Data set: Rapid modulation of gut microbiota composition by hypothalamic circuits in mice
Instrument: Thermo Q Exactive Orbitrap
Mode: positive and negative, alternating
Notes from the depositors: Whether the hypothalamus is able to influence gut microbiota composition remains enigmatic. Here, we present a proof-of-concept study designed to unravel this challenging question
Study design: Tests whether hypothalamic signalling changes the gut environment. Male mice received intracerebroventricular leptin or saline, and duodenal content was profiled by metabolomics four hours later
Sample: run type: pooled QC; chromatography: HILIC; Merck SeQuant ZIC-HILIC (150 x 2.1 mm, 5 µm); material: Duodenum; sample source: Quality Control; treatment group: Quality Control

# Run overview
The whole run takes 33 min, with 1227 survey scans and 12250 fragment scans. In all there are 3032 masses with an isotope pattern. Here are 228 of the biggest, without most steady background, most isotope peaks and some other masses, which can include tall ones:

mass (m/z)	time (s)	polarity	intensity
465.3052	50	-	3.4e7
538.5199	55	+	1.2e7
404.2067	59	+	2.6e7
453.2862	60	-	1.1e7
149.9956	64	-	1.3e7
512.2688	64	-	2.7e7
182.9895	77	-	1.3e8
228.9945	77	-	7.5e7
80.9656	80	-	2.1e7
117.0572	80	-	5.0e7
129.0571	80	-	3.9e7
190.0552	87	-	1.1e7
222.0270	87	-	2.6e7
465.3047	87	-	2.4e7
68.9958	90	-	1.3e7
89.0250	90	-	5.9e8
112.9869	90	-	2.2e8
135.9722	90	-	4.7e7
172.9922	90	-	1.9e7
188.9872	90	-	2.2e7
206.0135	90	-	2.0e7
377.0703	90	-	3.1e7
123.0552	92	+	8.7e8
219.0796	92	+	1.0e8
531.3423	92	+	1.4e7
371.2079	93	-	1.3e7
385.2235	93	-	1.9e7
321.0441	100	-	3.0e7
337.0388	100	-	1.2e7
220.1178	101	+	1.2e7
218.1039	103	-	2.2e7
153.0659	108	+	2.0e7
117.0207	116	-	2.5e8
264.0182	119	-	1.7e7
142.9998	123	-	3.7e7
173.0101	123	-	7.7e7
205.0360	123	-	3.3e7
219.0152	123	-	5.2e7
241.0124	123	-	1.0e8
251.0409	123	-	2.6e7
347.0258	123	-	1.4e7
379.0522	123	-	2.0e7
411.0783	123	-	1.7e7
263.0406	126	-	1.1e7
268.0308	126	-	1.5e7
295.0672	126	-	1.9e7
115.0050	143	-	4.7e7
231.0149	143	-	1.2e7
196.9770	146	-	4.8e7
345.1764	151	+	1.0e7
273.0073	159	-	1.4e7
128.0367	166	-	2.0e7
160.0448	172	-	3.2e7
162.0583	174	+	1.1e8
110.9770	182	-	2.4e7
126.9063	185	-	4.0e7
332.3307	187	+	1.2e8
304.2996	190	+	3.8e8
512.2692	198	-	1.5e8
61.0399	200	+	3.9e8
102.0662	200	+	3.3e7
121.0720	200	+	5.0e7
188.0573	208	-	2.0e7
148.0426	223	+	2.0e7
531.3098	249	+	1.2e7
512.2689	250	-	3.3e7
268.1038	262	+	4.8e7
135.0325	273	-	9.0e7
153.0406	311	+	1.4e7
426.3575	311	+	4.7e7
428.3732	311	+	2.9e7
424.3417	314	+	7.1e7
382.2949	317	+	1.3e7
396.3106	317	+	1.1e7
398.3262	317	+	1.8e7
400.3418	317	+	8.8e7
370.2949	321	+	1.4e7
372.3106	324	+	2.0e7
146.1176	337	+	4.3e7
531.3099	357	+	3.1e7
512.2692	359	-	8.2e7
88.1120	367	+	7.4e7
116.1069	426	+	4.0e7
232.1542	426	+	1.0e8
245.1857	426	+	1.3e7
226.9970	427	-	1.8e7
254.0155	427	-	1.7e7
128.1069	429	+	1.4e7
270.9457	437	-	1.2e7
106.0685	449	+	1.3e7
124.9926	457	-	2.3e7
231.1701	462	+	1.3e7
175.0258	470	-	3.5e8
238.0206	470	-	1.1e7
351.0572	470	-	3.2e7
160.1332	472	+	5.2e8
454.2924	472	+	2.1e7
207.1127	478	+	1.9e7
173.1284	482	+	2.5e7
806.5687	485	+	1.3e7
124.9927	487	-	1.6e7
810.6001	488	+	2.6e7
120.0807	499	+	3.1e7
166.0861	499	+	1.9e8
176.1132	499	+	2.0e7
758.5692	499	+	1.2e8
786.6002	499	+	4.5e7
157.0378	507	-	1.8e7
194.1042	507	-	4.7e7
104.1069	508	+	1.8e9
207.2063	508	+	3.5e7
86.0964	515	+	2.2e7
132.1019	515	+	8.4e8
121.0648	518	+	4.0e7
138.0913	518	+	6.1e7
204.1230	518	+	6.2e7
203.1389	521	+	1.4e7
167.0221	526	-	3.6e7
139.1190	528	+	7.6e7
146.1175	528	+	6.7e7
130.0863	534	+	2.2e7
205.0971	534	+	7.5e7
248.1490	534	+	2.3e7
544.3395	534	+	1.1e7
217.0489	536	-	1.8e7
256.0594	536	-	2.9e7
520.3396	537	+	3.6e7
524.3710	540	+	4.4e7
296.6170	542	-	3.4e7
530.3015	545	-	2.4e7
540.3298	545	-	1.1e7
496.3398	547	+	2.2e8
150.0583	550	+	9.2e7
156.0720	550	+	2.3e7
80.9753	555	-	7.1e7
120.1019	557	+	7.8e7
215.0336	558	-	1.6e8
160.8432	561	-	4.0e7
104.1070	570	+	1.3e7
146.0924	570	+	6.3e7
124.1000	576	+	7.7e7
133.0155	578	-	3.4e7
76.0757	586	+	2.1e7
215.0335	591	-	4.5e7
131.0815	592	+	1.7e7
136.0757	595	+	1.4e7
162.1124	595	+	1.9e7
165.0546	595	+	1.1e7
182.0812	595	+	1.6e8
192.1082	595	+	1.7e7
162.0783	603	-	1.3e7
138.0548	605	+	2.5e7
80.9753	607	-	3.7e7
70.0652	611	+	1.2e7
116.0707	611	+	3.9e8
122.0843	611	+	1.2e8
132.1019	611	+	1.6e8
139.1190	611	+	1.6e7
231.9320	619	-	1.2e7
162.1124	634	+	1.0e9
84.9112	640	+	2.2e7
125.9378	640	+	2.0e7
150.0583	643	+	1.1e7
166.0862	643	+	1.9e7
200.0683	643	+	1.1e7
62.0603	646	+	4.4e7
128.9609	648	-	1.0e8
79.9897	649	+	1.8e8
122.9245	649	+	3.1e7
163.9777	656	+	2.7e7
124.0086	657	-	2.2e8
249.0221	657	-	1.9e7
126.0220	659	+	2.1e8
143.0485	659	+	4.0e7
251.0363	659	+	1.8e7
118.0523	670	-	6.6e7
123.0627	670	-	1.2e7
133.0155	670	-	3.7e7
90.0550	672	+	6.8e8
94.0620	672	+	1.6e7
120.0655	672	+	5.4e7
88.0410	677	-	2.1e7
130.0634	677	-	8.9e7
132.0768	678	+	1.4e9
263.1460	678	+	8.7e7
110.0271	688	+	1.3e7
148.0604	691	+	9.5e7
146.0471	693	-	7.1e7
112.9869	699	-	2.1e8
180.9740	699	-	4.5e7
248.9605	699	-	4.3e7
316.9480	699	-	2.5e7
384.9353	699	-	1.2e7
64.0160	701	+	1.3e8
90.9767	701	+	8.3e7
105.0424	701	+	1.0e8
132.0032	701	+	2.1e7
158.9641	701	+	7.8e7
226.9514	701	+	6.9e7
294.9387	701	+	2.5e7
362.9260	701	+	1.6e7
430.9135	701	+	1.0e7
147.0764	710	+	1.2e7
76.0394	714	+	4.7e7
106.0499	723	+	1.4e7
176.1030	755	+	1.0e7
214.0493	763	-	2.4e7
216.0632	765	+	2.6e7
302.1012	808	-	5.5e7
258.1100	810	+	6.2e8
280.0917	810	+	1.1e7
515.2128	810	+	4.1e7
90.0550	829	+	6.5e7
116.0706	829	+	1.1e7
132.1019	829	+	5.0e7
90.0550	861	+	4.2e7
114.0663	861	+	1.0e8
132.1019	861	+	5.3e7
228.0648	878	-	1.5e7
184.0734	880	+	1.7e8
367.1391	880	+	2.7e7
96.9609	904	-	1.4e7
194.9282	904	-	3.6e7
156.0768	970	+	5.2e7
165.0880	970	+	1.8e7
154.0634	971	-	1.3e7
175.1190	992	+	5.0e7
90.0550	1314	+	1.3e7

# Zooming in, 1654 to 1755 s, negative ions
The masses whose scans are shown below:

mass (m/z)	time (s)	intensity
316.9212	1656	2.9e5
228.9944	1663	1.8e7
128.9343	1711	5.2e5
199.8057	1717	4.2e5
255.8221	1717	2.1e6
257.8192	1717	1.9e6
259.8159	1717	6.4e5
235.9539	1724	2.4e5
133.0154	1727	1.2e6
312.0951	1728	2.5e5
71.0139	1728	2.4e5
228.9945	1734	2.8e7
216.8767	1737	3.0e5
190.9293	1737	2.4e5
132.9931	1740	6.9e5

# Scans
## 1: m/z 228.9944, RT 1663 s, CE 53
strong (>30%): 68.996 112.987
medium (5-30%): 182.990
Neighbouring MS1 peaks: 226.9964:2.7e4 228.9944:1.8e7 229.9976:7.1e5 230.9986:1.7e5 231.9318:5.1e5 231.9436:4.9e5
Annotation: The ion is C4H3F6O4-. Confidence 0.99.
Peaks: 182.990 C3HF6O2- (loss of CH2O2); 68.996 CF3-

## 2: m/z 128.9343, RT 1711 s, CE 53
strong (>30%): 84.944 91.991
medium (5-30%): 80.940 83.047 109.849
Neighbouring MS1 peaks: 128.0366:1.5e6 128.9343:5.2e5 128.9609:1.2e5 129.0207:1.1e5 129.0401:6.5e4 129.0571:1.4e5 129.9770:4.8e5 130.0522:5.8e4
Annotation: Reads as inorganic or metal-containing ion. Confidence 0.65. The spectrum may be mixed.

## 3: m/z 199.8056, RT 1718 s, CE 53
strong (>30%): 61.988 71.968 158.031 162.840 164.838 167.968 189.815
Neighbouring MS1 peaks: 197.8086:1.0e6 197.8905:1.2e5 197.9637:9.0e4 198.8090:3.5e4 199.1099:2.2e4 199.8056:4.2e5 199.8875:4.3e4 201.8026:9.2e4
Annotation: Reads as inorganic or metal-containing ion. Confidence 0.65.

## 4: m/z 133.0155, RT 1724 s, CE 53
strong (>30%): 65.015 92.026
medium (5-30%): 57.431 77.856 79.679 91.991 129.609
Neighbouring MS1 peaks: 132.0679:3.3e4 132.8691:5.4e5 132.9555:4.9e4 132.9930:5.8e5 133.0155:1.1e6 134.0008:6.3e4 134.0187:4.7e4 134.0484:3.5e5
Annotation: Ion formula probably C5HN4O-. Some main peaks are unassigned, so the spectrum may be mixed. The spectrum may be mixed.

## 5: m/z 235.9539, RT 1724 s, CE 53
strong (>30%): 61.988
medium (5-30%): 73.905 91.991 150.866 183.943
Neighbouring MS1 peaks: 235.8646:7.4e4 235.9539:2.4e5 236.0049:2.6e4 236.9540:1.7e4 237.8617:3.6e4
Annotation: Ranked ion formulas (unconfirmed): C5H3ClN3O4S- 0.12. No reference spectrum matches.

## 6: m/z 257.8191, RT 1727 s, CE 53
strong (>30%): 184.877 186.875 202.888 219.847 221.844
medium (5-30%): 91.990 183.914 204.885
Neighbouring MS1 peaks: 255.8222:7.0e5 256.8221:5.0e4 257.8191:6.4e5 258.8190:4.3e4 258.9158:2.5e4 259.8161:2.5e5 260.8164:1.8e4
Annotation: Reads as inorganic or metal-containing ion. Confidence 0.80.

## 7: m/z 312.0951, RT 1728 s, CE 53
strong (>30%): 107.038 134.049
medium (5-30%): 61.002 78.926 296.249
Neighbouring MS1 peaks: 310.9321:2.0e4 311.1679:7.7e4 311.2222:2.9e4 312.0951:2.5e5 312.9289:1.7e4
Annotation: Ion formula probably C11H14N5O6-. Confidence 0.52.
Peaks: 134.049 C7H6N2O-•; 107.038 C6H5NO-•

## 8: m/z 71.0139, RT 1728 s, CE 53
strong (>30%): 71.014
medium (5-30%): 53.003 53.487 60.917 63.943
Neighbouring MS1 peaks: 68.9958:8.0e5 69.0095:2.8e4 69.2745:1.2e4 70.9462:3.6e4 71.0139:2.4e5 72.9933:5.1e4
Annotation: C3H3O2-; most likely C3H4O2 as [M-H]-. No structure assigned.

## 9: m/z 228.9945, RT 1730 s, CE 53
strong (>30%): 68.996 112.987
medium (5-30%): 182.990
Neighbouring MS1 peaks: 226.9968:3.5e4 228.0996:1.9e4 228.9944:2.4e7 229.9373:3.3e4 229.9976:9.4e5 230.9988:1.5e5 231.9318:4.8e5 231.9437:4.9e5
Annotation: Ion formula probably C4H3F6O4-. Confidence 0.84.
Peaks: 182.990 C3HF6O2- (loss of CH2O2); 68.996 CF3-

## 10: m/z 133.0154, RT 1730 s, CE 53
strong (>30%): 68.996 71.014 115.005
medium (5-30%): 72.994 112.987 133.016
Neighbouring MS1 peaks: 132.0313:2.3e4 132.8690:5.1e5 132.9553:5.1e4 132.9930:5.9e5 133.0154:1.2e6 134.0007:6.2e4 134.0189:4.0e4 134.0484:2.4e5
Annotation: Ion formula probably C5HN4O-. A better scan would help confirm this. The spectrum may be mixed.

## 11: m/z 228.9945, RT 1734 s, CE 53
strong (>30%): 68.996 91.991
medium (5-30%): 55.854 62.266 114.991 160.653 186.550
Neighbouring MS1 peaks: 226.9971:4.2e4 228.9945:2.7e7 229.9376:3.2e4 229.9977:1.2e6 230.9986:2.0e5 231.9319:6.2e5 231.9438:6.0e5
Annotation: The ion is C4H3F6O4-. A better scan would help confirm this.

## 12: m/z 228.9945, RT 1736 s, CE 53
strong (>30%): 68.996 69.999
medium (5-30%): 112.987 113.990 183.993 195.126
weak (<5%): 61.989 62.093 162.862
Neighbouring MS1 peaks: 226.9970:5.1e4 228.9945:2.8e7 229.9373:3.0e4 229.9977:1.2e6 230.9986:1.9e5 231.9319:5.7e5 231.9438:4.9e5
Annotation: The ion is C4H3F6O4-. A better scan would help confirm this. Confidence 0.97.
Peaks: 68.996 CF3-

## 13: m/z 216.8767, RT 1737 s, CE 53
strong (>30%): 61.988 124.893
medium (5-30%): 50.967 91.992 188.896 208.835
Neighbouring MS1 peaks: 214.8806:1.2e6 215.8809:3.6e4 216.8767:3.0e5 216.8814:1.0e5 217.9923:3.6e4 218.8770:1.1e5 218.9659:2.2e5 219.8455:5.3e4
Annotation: Reads as inorganic or metal-containing ion. Confidence 0.80.

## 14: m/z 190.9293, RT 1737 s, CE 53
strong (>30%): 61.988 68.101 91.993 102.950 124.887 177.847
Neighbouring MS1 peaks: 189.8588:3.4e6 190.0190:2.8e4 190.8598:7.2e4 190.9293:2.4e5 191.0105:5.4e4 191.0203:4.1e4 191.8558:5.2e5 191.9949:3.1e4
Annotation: Reads as inorganic or metal-containing ion. A better scan would help confirm this. Confidence 0.78.

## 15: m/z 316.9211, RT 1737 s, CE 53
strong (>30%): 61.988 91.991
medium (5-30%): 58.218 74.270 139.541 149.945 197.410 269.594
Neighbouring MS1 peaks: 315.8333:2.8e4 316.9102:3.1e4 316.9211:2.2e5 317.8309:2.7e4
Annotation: Ion formula probably C7H8ClO6P2S-. Some main peaks are unassigned, so the spectrum may be mixed.

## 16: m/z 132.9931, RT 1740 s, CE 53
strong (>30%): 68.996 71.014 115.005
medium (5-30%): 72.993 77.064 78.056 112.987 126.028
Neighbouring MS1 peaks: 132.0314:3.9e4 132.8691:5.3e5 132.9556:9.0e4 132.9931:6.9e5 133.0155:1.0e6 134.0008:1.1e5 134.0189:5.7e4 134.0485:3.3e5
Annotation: By mass alone: 71.014 C3H3O2-. No confident formula. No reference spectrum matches. The spectrum may be mixed.

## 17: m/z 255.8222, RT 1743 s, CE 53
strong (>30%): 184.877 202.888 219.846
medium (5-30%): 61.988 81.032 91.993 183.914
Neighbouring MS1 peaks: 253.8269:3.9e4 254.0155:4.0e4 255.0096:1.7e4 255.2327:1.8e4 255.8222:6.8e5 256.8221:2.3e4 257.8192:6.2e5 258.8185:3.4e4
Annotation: Reads as inorganic or metal-containing ion. Confidence 0.80.

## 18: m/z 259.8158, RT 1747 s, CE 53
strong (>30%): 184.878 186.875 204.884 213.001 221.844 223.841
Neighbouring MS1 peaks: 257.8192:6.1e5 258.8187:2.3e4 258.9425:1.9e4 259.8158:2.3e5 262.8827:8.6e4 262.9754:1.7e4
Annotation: Reads as inorganic or metal-containing ion. Confidence 0.80.

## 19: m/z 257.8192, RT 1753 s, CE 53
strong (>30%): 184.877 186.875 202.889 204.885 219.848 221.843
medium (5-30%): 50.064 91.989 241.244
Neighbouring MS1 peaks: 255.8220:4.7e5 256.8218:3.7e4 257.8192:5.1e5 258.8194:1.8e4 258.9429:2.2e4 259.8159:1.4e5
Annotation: Reads as inorganic or metal-containing ion. Confidence 0.80.

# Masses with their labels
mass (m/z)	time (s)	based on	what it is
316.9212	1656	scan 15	tentatively C7H8ClO6P2S- (the spectrum may be mixed)
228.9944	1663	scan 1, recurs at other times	C4H3F6O4- (perhaps background, or a peak's tail)
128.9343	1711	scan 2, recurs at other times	probably an inorganic or metal-containing ion (perhaps background, or a peak's tail)
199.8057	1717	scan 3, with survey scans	probably an isotope peak of 197.8086
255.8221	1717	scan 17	probably an inorganic or metal-containing ion
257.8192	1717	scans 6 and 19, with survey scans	probably an isotope peak of 255.8221
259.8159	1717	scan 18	probably an inorganic or metal-containing ion
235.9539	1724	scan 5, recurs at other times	unlabelled (perhaps background, or a peak's tail)
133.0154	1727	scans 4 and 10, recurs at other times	tentatively C5HN4O- (the spectrum may be mixed) (perhaps background, or a peak's tail)
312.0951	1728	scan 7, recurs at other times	tentatively C11H14N5O6- (perhaps background, or a peak's tail)
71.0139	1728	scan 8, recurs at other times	probably C3H4O2 [M-H]- (perhaps background, or a peak's tail)
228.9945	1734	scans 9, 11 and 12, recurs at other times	tentatively C4H3F6O4- (perhaps background, or a peak's tail)
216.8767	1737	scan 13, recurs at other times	probably an inorganic or metal-containing ion (perhaps background, or a peak's tail)
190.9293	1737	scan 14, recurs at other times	probably an inorganic or metal-containing ion (perhaps background, or a peak's tail)
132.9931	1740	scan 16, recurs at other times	unlabelled (perhaps background, or a peak's tail)